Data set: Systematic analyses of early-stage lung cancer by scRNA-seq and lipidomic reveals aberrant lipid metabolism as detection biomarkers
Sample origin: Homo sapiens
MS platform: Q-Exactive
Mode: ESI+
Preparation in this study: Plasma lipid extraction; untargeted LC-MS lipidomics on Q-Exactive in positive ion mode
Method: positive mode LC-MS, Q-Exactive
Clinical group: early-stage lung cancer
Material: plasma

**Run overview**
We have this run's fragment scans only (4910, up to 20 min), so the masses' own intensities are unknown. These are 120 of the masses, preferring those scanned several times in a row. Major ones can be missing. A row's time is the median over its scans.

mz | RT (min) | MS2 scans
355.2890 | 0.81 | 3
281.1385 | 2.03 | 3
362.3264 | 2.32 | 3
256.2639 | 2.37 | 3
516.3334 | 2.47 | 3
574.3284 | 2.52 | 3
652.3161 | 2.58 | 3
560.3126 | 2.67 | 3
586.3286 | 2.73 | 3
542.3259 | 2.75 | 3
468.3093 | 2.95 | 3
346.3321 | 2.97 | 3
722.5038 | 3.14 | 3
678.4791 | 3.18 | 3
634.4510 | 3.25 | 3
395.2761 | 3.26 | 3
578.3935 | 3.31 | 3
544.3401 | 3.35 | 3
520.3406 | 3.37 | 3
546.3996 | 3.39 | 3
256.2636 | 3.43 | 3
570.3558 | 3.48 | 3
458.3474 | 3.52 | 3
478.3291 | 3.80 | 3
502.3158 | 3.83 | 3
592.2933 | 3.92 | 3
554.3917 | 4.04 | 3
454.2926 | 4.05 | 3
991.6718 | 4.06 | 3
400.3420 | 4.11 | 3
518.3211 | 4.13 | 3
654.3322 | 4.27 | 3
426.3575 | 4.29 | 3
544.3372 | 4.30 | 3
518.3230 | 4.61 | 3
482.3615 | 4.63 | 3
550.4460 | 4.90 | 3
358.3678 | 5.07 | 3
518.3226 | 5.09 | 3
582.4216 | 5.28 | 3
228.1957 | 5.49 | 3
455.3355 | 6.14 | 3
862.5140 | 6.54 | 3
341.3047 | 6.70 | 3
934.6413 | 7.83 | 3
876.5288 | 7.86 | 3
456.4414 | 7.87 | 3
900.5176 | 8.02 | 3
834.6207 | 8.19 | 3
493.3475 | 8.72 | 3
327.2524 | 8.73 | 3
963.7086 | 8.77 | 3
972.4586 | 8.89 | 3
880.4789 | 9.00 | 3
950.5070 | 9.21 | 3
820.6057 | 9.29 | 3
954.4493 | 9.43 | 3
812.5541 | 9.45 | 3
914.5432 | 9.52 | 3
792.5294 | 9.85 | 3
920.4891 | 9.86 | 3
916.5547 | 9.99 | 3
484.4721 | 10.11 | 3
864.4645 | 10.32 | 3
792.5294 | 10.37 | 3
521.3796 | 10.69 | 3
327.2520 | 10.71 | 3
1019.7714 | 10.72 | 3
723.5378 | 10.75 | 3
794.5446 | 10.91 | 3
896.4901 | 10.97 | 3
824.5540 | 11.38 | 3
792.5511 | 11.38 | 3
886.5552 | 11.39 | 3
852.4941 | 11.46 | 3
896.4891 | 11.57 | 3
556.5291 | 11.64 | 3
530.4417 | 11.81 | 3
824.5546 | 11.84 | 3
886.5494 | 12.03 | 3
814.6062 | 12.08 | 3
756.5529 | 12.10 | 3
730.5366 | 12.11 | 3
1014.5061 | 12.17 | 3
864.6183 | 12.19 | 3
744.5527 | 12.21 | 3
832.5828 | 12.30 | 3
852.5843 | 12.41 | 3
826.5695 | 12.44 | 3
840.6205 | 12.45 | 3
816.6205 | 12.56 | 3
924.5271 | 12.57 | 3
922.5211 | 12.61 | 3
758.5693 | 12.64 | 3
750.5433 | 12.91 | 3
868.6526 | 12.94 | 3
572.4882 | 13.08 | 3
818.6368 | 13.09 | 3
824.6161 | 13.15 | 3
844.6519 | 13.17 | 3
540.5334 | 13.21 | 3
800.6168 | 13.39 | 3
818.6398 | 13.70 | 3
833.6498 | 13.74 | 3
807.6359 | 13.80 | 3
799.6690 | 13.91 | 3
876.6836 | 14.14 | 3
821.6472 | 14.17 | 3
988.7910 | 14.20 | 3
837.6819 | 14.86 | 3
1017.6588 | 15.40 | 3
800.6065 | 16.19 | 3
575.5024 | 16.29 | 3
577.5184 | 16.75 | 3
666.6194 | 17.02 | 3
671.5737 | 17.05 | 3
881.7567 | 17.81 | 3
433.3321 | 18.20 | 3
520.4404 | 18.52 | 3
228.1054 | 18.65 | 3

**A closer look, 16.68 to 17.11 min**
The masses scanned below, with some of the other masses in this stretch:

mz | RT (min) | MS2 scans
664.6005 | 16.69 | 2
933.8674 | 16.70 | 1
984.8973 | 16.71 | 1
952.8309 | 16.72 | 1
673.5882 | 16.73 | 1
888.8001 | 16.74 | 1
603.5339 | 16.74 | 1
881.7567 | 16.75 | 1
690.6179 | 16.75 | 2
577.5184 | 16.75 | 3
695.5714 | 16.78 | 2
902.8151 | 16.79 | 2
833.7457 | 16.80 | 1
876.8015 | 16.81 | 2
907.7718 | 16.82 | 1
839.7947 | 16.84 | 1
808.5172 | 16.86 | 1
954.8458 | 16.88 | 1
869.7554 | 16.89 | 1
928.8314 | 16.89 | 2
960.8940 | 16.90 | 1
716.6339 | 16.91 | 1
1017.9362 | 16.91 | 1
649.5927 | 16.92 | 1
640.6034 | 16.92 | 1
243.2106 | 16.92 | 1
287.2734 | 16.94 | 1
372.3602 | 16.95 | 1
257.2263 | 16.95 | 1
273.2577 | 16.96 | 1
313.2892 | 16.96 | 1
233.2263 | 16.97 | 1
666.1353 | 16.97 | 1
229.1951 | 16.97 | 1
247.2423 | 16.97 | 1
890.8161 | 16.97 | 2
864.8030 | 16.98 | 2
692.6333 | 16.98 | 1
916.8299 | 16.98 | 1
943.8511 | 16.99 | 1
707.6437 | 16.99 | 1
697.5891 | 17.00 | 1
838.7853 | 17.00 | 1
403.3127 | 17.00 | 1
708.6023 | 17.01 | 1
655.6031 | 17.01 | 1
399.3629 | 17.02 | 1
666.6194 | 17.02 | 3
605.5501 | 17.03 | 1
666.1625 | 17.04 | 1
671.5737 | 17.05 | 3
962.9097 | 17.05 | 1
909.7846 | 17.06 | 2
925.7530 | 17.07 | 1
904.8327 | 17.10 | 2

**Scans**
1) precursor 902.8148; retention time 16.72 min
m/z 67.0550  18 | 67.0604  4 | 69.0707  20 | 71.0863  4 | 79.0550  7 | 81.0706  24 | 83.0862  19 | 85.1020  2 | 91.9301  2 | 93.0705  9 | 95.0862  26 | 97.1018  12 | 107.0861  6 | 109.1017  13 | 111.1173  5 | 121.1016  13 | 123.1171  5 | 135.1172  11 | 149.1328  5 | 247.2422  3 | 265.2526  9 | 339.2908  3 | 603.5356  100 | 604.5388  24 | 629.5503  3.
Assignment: Lipid: TG 54:3 (C57H104O6, [M+NH4]+).
Peaks: 603.5356 = C39H71O4+; 265.2526 = C18H33O+; 149.1328 = C11H17+; 135.1172 = C10H15+; 123.1171 = C9H15+; 121.1016 = C9H13+; 111.1173 = C8H15+; 109.1017 = C8H13+; 107.0861 = C8H11+; 97.1018 = C7H13+; 95.0862 = C7H11+; 93.0705 = C7H9+; 83.0862 = C6H11+; 81.0706 = C6H9+; 79.0550 = C6H7+; 69.0707 = C5H9+; 67.0550 = C5H7+

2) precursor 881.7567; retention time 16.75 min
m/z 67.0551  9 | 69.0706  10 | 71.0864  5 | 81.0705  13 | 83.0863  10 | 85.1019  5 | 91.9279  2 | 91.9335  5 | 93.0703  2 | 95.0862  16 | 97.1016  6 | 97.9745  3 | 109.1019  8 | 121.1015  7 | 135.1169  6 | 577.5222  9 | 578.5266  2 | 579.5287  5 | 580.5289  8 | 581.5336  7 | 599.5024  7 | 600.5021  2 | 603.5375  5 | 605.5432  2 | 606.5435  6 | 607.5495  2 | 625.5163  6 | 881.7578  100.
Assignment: Ion C55H102NaO6+, likely [M+Na]+ of C55H102O6; structure open. Estimated probability 0.86. Class: Glycerolipids.
Peaks: 881.7578 = precursor; 625.5163 = C39H70NaO4+; 135.1169 = C10H15+; 121.1015 = C9H13+; 109.1019 = C8H13+; 97.1016 = C7H13+; 95.0862 = C7H11+; 93.0703 = C7H9+; 85.1019 = C6H13+; 83.0863 = C6H11+; 81.0705 = C6H9+; 71.0864 = C5H11+; 69.0706 = C5H9+; 67.0551 = C5H7+

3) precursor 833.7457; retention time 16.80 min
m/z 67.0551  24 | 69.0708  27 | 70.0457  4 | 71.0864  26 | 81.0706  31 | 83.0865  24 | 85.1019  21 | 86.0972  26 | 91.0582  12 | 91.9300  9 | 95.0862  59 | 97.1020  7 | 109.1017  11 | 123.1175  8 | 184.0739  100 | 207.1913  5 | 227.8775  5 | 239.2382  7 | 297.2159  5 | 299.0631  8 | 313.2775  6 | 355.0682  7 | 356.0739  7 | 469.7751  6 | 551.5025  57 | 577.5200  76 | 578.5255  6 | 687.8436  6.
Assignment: Small ions: 123.1175 C9H15+, 109.1017 C8H13+, 97.1020 C7H13+, 95.0862 C7H11+, 86.0972 C5H12N+, 85.1019 C6H13+, 83.0865 C6H11+, 81.0706 C6H9+, 71.0864 C5H11+, 69.0708 C5H9+, 67.0551 C5H7+.

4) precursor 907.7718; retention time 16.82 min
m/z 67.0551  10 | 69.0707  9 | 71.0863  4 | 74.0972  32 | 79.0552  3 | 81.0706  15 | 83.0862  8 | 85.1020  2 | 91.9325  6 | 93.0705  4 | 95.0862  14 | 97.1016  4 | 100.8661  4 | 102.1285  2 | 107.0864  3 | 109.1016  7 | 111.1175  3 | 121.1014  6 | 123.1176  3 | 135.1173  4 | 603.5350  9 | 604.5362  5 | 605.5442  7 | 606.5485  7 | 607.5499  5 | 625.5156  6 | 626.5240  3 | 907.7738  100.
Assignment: Elutes with scan 1, and together they fit one molecule, C57H104O6, as [M+NH4]+ there and [M+Na]+ here. The ion is then C57H104NaO6+.
Peaks: 907.7738 = precursor; 625.5156 = C39H70NaO4+; 135.1173 = C10H15+; 123.1176 = C9H15+; 121.1014 = C9H13+; 111.1175 = C8H15+; 109.1016 = C8H13+; 107.0864 = C8H11+; 97.1016 = C7H13+; 95.0862 = C7H11+; 93.0705 = C7H9+; 85.1020 = C6H13+; 83.0862 = C6H11+; 81.0706 = C6H9+; 79.0552 = C6H7+; 71.0863 = C5H11+; 69.0707 = C5H9+; 67.0551 = C5H7+

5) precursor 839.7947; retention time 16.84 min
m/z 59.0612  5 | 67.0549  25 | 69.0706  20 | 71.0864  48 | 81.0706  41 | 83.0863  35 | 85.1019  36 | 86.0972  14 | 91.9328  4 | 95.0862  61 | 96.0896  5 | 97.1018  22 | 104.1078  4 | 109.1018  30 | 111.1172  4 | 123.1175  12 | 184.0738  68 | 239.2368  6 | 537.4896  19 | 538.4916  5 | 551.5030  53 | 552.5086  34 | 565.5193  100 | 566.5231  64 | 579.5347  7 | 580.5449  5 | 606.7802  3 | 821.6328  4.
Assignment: Small ions: 123.1175 C9H15+, 109.1018 C8H13+, 97.1018 C7H13+, 95.0862 C7H11+, 86.0972 C5H12N+, 85.1019 C6H13+, 83.0863 C6H11+, 81.0706 C6H9+, 71.0864 C5H11+, 69.0706 C5H9+, 67.0549 C5H7+, 59.0612 C2H7N2+.

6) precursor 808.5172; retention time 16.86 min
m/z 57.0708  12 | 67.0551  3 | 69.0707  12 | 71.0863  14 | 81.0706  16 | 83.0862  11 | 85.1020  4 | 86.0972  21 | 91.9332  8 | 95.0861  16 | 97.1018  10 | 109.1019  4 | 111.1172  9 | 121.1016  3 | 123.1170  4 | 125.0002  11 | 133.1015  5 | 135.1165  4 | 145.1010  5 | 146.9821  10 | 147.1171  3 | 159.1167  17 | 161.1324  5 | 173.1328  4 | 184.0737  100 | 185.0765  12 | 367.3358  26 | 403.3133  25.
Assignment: Best ion formula, uncertain: C44H75NO10P+. Estimated probability 0.59. Class: Glycerophospholipids.
Peaks: 367.3358 = C27H43+; 184.0737 = C5H15NO4P+; 161.1324 = C12H17+; 159.1167 = C12H15+; 145.1010 = C11H13+; 133.1015 = C10H13+; 125.0002 = C2H6O4P+; 111.1172 = C8H15+; 97.1018 = C7H13+; 95.0861 = C7H11+; 86.0972 = C5H12N+; 83.0862 = C6H11+; 81.0706 = C6H9+; 71.0863 = C5H11+; 69.0707 = C5H9+; 57.0708 = C4H9+

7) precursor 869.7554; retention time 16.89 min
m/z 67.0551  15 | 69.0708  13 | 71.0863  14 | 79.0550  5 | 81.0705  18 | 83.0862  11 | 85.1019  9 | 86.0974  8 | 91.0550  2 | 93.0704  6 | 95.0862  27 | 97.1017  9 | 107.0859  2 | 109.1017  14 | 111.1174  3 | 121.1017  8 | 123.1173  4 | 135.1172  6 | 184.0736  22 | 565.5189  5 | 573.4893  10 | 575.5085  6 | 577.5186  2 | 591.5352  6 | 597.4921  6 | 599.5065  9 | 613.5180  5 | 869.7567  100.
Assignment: Small ions: 123.1173 C9H15+, 121.1017 C9H13+, 111.1174 C8H15+, 109.1017 C8H13+, 107.0859 C8H11+, 97.1017 C7H13+, 95.0862 C7H11+, 93.0704 C7H9+, 91.0550 C7H7+, 86.0974 C5H12N+, 85.1019 C6H13+, 83.0862 C6H11+, 81.0705 C6H9+, 79.0550 C6H7+, 71.0863 C5H11+, 69.0708 C5H9+, 67.0551 C5H7+.

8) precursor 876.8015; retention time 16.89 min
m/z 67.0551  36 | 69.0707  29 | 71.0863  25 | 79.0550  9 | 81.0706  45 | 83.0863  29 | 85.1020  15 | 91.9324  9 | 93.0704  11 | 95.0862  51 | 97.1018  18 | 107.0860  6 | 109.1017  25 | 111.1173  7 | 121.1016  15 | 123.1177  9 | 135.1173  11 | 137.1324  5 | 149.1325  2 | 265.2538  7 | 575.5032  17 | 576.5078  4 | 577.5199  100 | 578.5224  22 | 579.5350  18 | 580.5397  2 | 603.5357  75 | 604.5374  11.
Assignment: Appears at about the same time as scan 2, and the two masses fit one molecule, C55H102O6, as [M+Na]+ there and [M+NH4]+ here. Level 3: TG 52:2 | C55H102O6 | [M+NH4]+. Sum composition; the individual chains are not resolved.
Peaks: 603.5357 = C39H71O4+; 579.5350 = C37H71O4+; 577.5199 = C37H69O4+; 575.5032 = C37H67O4+; 265.2538 = C18H33O+; 137.1324 = C10H17+; 135.1173 = C10H15+; 123.1177 = C9H15+; 121.1016 = C9H13+; 111.1173 = C8H15+; 109.1017 = C8H13+; 107.0860 = C8H11+; 97.1018 = C7H13+; 95.0862 = C7H11+; 93.0704 = C7H9+; 85.1020 = C6H13+; 83.0863 = C6H11+; 81.0706 = C6H9+; 79.0550 = C6H7+; 71.0863 = C5H11+; 69.0707 = C5H9+; 67.0551 = C5H7+

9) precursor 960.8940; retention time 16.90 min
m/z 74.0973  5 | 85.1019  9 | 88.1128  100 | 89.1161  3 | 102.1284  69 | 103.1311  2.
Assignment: Small ions: 102.1284 C6H16N+, 88.1128 C5H14N+, 85.1019 C6H13+.

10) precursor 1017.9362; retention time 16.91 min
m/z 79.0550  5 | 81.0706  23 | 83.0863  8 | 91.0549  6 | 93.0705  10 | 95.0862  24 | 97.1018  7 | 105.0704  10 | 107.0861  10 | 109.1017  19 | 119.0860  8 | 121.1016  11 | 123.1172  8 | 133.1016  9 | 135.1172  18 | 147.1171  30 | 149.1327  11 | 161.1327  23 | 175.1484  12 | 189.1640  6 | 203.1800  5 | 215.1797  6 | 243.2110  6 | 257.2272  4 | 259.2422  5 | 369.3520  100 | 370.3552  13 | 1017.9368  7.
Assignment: Small ions: 133.1016 C10H13+, 123.1172 C9H15+, 121.1016 C9H13+, 119.0860 C9H11+, 109.1017 C8H13+, 107.0861 C8H11+, 105.0704 C8H9+, 97.1018 C7H13+, 95.0862 C7H11+, 93.0705 C7H9+, 91.0549 C7H7+, 83.0863 C6H11+, 81.0706 C6H9+, 79.0550 C6H7+.

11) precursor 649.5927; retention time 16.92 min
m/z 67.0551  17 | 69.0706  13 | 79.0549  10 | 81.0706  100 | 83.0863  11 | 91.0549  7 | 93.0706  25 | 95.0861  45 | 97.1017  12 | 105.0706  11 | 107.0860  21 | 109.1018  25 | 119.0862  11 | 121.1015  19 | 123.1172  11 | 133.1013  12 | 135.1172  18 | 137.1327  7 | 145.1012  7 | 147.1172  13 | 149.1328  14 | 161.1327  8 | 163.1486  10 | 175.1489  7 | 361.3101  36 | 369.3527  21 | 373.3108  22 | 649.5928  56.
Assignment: Tentatively the lipid CE 18:2 (C45H76O2, [M+H]+). Estimated probability 0.54.
Peaks: 649.5928 = precursor; 373.3108 = C25H41O2+; 369.3527 = C27H45+; 361.3101 = C24H41O2+; 175.1489 = C13H19+; 163.1486 = C12H19+; 161.1327 = C12H17+; 149.1328 = C11H17+; 147.1172 = C11H15+; 145.1012 = C11H13+; 137.1327 = C10H17+; 135.1172 = C10H15+; 133.1013 = C10H13+; 123.1172 = C9H15+; 121.1015 = C9H13+; 119.0862 = C9H11+; 109.1018 = C8H13+; 107.0860 = C8H11+; 105.0706 = C8H9+; 97.1017 = C7H13+; 95.0861 = C7H11+; 93.0706 = C7H9+; 91.0549 = C7H7+; 83.0863 = C6H11+; 81.0706 = C6H9+; 79.0549 = C6H7+; 69.0706 = C5H9+; 67.0551 = C5H7+

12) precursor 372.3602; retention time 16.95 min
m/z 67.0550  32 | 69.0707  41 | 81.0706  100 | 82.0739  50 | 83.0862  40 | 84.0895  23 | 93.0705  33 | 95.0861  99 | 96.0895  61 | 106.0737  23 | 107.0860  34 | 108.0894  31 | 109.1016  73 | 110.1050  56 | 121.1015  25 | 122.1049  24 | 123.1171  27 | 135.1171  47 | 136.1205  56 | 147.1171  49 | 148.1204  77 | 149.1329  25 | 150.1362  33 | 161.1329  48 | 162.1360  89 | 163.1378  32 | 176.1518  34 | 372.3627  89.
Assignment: Small ions: 121.1015 C9H13+, 109.1016 C8H13+, 107.0860 C8H11+, 95.0861 C7H11+, 93.0705 C7H9+, 83.0862 C6H11+, 81.0706 C6H9+, 69.0707 C5H9+, 67.0550 C5H7+.

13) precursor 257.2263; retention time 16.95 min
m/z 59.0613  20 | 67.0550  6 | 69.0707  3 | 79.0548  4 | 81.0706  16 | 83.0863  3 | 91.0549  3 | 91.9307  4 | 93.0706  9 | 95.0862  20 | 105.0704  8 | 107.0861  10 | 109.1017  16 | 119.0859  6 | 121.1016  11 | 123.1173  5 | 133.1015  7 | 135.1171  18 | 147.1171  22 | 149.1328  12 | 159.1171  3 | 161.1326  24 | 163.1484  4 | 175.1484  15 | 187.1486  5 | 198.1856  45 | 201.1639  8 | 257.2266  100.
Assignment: The ion is C19H29+. Estimated probability 0.97.
Candidates, with the chance of each: 21% CC12C=CCC1C1CC=C3CCCCC3(C)C1CC2 as [M+H]+; 7% Androstenol, CC12C=CCC1C1CCC3CC(O)CCC3(C)C1CC2 as [M+H-H2O]+; 6% Androstane-3,17-diol, CC12CCC3C(CCC4CC(O)CCC43C)C1CCC2O as [M+H-2H2O]+; 4% CC12CCCC=C1CCC1C2CCC2(C)C(O)CCC12 as [M+H-H2O]+; 62% something else
Peaks: 257.2266 = precursor; 201.1639 = C15H21+; 187.1486 = C14H19+; 175.1484 = C13H19+; 163.1484 = C12H19+; 161.1326 = C12H17+; 159.1171 = C12H15+; 149.1328 = C11H17+; 147.1171 = C11H15+; 135.1171 = C10H15+; 133.1015 = C10H13+; 123.1173 = C9H15+; 121.1016 = C9H13+; 119.0859 = C9H11+; 109.1017 = C8H13+; 107.0861 = C8H11+; 105.0704 = C8H9+; 95.0862 = C7H11+; 93.0706 = C7H9+; 91.0549 = C7H7+; 83.0863 = C6H11+; 81.0706 = C6H9+; 79.0548 = C6H7+; 69.0707 = C5H9+; 67.0550 = C5H7+

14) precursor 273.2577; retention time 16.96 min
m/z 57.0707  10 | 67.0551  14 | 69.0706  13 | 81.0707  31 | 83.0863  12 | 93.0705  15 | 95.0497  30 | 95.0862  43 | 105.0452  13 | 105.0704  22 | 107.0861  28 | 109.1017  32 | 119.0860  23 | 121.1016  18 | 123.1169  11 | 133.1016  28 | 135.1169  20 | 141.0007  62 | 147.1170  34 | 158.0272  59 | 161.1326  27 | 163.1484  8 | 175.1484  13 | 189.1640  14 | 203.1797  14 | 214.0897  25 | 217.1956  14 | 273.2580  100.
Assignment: Best ion formula, uncertain: C20H33+. Estimated probability 0.74.
Peaks: 273.2580 = precursor; 217.1956 = C16H25+; 203.1797 = C15H23+; 189.1640 = C14H21+; 175.1484 = C13H19+; 163.1484 = C12H19+; 161.1326 = C12H17+; 147.1170 = C11H15+; 135.1169 = C10H15+; 133.1016 = C10H13+; 123.1169 = C9H15+; 121.1016 = C9H13+; 119.0860 = C9H11+; 109.1017 = C8H13+; 107.0861 = C8H11+; 105.0704 = C8H9+; 95.0862 = C7H11+; 93.0705 = C7H9+; 83.0863 = C6H11+; 81.0707 = C6H9+; 69.0706 = C5H9+; 67.0551 = C5H7+; 57.0707 = C4H9+

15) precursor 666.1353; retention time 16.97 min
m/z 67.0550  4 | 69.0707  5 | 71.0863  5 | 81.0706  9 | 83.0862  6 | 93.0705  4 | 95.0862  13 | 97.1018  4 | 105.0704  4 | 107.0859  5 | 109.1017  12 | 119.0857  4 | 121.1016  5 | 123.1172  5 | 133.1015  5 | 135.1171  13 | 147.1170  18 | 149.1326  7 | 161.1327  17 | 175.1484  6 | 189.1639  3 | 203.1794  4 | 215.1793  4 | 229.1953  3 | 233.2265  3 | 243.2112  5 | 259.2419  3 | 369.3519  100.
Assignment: Small ions: 123.1172 C9H15+, 121.1016 C9H13+, 109.1017 C8H13+, 95.0862 C7H11+, 83.0862 C6H11+, 81.0706 C6H9+.

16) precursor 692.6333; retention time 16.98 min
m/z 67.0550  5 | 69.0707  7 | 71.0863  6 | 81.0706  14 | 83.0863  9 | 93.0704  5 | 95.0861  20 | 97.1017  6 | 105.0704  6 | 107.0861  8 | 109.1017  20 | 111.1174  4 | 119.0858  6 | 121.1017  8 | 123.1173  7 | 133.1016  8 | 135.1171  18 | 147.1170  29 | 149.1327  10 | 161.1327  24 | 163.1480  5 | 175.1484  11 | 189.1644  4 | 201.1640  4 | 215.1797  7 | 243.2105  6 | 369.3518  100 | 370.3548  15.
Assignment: Lipid: CE 20:3 (C47H78O2, [M+NH4]+).
Peaks: 369.3518 = C27H45+; 243.2105 = C18H27+; 215.1797 = C16H23+; 201.1640 = C15H21+; 189.1644 = C14H21+; 175.1484 = C13H19+; 163.1480 = C12H19+; 161.1327 = C12H17+; 149.1327 = C11H17+; 147.1170 = C11H15+; 135.1171 = C10H15+; 133.1016 = C10H13+; 123.1173 = C9H15+; 121.1017 = C9H13+; 119.0858 = C9H11+; 111.1174 = C8H15+; 109.1017 = C8H13+; 107.0861 = C8H11+; 105.0704 = C8H9+; 97.1017 = C7H13+; 95.0861 = C7H11+; 93.0704 = C7H9+; 83.0863 = C6H11+; 81.0706 = C6H9+; 71.0863 = C5H11+; 69.0707 = C5H9+; 67.0550 = C5H7+

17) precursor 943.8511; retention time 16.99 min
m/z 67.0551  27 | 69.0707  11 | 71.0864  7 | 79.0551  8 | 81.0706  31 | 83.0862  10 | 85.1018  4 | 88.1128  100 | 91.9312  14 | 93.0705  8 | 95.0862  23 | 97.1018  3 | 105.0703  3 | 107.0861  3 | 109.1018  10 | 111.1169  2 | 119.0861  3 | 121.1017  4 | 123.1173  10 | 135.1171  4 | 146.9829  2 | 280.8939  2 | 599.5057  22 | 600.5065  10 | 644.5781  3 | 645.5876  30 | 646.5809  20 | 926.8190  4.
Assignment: Best ion formula, uncertain: C59H111N2O6+. This ion alone may not settle the call. Estimated probability 0.57.
Peaks: 646.5809 = C41H76NO4+; 645.5876 = C42H77O4+; 123.1173 = C9H15+; 121.1017 = C9H13+; 109.1018 = C8H13+; 95.0862 = C7H11+; 93.0705 = C7H9+; 88.1128 = C5H14N+; 85.1018 = C6H13+; 83.0862 = C6H11+; 81.0706 = C6H9+; 79.0551 = C6H7+; 71.0864 = C5H11+; 69.0707 = C5H9+; 67.0551 = C5H7+

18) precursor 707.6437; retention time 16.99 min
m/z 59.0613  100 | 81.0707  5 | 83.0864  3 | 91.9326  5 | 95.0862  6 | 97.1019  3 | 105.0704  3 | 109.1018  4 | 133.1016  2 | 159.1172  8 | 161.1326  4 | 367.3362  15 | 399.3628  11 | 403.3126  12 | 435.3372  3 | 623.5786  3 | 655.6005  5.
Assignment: Candidate ion formulas, none certain: C47H83N2O2+, score 0.16. Small ions: 95.0862 C7H11+, 59.0613 C2H7N2+.

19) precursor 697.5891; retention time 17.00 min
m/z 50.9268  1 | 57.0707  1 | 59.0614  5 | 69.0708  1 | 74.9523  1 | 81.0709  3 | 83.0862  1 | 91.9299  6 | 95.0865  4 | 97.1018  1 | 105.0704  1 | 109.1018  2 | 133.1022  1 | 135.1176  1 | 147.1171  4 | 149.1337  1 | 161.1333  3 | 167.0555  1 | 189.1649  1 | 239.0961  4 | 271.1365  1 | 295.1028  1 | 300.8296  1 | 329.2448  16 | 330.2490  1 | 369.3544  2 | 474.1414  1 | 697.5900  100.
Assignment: Appears at about the same time as scan 16, and together they fit one molecule, C47H78O2, as [M+NH4]+ there and [M+Na]+ here. Tentatively the lipid CE 20:3 (C47H78O2, [M+Na]+). Estimated probability 0.51.
Peaks: 697.5900 = precursor; 369.3544 = C27H45+; 329.2448 = C20H34NaO2+; 189.1649 = C14H21+; 161.1333 = C12H17+; 149.1337 = C11H17+; 147.1171 = C11H15+; 135.1176 = C10H15+; 133.1022 = C10H13+; 109.1018 = C8H13+; 105.0704 = C8H9+; 97.1018 = C7H13+; 95.0865 = C7H11+; 83.0862 = C6H11+; 81.0709 = C6H9+; 69.0708 = C5H9+; 57.0707 = C4H9+

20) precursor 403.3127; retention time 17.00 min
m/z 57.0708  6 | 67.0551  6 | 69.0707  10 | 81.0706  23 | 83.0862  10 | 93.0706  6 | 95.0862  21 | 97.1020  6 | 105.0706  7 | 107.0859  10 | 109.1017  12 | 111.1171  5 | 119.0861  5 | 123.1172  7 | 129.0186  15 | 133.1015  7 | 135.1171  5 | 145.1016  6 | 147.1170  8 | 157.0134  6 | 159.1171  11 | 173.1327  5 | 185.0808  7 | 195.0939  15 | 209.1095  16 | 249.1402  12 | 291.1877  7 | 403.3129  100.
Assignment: Small ions: 145.1016 C11H13+, 133.1015 C10H13+, 123.1172 C9H15+, 119.0861 C9H11+, 111.1171 C8H15+, 109.1017 C8H13+, 107.0859 C8H11+, 105.0706 C8H9+, 97.1020 C7H13+, 95.0862 C7H11+, 93.0706 C7H9+, 83.0862 C6H11+, 81.0706 C6H9+, 69.0707 C5H9+, 67.0551 C5H7+, 57.0708 C4H9+.

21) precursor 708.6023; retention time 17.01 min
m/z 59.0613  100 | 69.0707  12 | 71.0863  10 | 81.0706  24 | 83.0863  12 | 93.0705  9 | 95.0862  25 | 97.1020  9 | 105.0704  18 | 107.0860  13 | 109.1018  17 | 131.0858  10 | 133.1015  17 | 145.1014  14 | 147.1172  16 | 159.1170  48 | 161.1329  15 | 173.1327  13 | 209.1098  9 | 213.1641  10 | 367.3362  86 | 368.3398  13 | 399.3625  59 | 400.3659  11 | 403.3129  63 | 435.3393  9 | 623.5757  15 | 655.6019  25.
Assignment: Best ion formula, uncertain: C44H83ClNO3+. Estimated probability 0.86.
Peaks: 435.3393 = C28H48ClO+; 367.3362 = C27H43+; 213.1641 = C16H21+; 209.1098 = C13H18Cl+; 173.1327 = C13H17+; 161.1329 = C12H17+; 159.1170 = C12H15+; 147.1172 = C11H15+; 145.1014 = C11H13+; 133.1015 = C10H13+; 131.0858 = C10H11+; 109.1018 = C8H13+; 107.0860 = C8H11+; 105.0704 = C8H9+; 97.1020 = C7H13+; 95.0862 = C7H11+; 93.0705 = C7H9+; 83.0863 = C6H11+; 81.0706 = C6H9+; 71.0863 = C5H11+; 69.0707 = C5H9+

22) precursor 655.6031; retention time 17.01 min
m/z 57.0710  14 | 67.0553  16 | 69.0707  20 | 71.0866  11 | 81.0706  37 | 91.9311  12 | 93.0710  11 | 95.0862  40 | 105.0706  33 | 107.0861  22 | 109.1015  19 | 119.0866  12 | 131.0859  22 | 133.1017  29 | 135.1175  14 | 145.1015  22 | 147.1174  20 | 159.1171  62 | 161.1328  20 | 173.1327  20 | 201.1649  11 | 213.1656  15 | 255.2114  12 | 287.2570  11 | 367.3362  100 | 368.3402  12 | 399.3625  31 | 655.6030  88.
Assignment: Ion C44H79O3+, likely [M+H]+ of C44H78O3; structure open. Estimated probability 0.88. Class: Steroids and steroid derivatives.
Peaks: 655.6030 = precursor; 399.3625 = C28H47O+; 367.3362 = C27H43+; 255.2114 = C19H27+; 213.1656 = C16H21+; 201.1649 = C15H21+; 173.1327 = C13H17+; 161.1328 = C12H17+; 159.1171 = C12H15+; 147.1174 = C11H15+; 145.1015 = C11H13+; 135.1175 = C10H15+; 133.1017 = C10H13+; 131.0859 = C10H11+; 119.0866 = C9H11+; 109.1015 = C8H13+; 107.0861 = C8H11+; 105.0706 = C8H9+; 95.0862 = C7H11+; 93.0710 = C7H9+; 81.0706 = C6H9+; 71.0866 = C5H11+; 69.0707 = C5H9+; 67.0553 = C5H7+; 57.0710 = C4H9+

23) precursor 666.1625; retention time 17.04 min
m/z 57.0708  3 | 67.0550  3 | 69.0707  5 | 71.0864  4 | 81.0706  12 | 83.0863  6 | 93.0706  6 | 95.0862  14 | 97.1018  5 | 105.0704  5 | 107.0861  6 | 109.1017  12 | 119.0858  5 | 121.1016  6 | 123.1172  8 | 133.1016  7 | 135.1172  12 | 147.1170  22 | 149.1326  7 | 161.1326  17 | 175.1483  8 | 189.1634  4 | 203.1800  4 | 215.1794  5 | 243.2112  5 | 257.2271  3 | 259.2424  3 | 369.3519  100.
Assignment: Small ions: 133.1016 C10H13+, 123.1172 C9H15+, 121.1016 C9H13+, 119.0858 C9H11+, 109.1017 C8H13+, 107.0861 C8H11+, 95.0862 C7H11+, 93.0706 C7H9+, 83.0863 C6H11+, 81.0706 C6H9+.

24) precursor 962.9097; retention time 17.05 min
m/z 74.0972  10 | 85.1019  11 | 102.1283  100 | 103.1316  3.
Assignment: Best ion formula, uncertain: C61H120NO6+. This scan alone may not settle the call. Estimated probability 0.75.
Peaks: 85.1019 = C6H13+

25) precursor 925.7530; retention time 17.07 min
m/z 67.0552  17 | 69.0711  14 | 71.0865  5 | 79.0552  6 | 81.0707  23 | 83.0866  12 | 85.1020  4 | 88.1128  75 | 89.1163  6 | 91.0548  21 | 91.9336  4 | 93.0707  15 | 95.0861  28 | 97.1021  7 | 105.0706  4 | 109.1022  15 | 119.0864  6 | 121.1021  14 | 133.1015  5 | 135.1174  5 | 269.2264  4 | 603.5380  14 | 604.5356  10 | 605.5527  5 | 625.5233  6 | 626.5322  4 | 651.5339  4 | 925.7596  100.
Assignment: The ion is C57H106KO6+. Estimated probability 0.97. Class: Glycerolipids. This ion alone may not settle the call.
Peaks: 925.7596 = precursor; 651.5339 = C38H76KO5+; 625.5233 = C36H74KO5+; 605.5527 = C39H73O4+; 603.5380 = C39H71O4+; 269.2264 = C20H29+; 135.1174 = C10H15+; 133.1015 = C10H13+; 121.1021 = C9H13+; 119.0864 = C9H11+; 109.1022 = C8H13+; 105.0706 = C8H9+; 97.1021 = C7H13+; 95.0861 = C7H11+; 93.0707 = C7H9+; 91.0548 = C7H7+; 85.1020 = C6H13+; 83.0866 = C6H11+; 81.0707 = C6H9+; 79.0552 = C6H7+; 71.0865 = C5H11+; 69.0711 = C5H9+; 67.0552 = C5H7+

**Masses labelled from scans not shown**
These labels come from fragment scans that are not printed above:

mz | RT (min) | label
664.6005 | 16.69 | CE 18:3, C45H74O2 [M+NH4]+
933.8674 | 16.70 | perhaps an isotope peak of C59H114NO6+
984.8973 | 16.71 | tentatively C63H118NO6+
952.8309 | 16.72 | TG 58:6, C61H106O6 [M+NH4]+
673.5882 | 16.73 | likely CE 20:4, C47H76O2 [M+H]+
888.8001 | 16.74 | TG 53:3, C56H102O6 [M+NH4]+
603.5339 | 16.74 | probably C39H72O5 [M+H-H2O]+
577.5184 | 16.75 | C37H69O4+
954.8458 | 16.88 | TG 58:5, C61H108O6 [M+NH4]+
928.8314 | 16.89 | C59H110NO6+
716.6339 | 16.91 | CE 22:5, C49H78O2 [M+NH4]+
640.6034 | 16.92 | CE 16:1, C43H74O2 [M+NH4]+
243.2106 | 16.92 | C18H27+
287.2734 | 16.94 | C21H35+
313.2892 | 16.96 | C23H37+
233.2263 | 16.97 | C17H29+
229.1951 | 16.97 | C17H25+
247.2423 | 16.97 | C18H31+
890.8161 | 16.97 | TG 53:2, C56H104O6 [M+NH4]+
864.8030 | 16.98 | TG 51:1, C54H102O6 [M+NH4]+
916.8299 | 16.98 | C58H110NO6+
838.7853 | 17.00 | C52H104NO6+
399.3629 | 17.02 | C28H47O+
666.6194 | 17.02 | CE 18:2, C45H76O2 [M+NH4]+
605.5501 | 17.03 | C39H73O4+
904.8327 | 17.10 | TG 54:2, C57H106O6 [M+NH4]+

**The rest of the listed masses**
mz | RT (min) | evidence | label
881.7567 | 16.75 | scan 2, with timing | probably [M+Na]+ of the molecule that gives 876.8015 (TG 52:2)
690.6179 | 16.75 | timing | probably [M+NH4]+ of the molecule that gives 673.5882 (likely CE 20:4)
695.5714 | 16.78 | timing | probably [M+Na]+ of the molecule that gives 673.5882 (likely CE 20:4)
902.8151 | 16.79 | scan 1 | TG 54:3, C57H104O6 [M+NH4]+
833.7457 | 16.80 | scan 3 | unknown
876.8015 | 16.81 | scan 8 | TG 52:2, C55H102O6 [M+NH4]+
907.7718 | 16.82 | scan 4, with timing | probably [M+Na]+ of the molecule that gives 902.8151 (TG 54:3)
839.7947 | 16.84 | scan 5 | unknown
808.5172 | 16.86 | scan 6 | tentatively C44H75NO10P+
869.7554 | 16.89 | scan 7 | unknown
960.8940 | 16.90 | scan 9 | unknown
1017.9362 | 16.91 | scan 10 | unknown
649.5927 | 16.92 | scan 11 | tentatively CE 18:2, C45H76O2 [M+H]+
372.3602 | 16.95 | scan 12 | unknown
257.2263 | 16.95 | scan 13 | C19H29+
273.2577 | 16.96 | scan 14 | tentatively C20H33+
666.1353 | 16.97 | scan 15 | unknown
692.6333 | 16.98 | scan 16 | CE 20:3, C47H78O2 [M+NH4]+
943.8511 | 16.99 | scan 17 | tentatively C59H111N2O6+
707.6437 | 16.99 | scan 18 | unknown
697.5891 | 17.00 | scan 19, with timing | probably [M+Na]+ of the molecule that gives 692.6333 (CE 20:3)
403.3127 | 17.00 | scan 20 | unknown
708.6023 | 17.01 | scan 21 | tentatively C44H83ClNO3+
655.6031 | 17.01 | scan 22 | probably C44H78O3 [M+H]+
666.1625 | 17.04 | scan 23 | unknown
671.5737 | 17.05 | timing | probably [M+Na]+ of the molecule that gives 666.6194 (CE 18:2)
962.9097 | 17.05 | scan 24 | tentatively C61H120NO6+
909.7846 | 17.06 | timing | probably [M+Na]+ of the molecule that gives 904.8327 (TG 54:2)
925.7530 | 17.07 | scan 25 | probably C57H106KO6+

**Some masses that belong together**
- At 16.73 min, 3 masses probably come from one molecule, likely CE 20:4 (C47H76O2): 673.5882 [M+H]+, 695.5714 [M+Na]+ and 690.6179 [M+NH4]+.
- At 16.79 min, 2 masses probably come from one molecule, TG 54:3 (C57H104O6): 902.8151 [M+NH4]+ and 907.7718 [M+Na]+.
- At 16.81 min, 2 masses probably come from one molecule, TG 52:2 (C55H102O6): 876.8015 [M+NH4]+ and 881.7567 [M+Na]+.
- At 16.98 min, 2 masses probably come from one molecule, CE 20:3 (C47H78O2): 692.6333 [M+NH4]+ and 697.5891 [M+Na]+.
- At 17.02 min, 2 masses probably come from one molecule, CE 18:2 (C45H76O2): 666.6194 [M+NH4]+ and 671.5737 [M+Na]+.
- At 17.10 min, 2 masses probably come from one molecule, TG 54:2 (C57H106O6): 904.8327 [M+NH4]+ and 909.7846 [M+Na]+.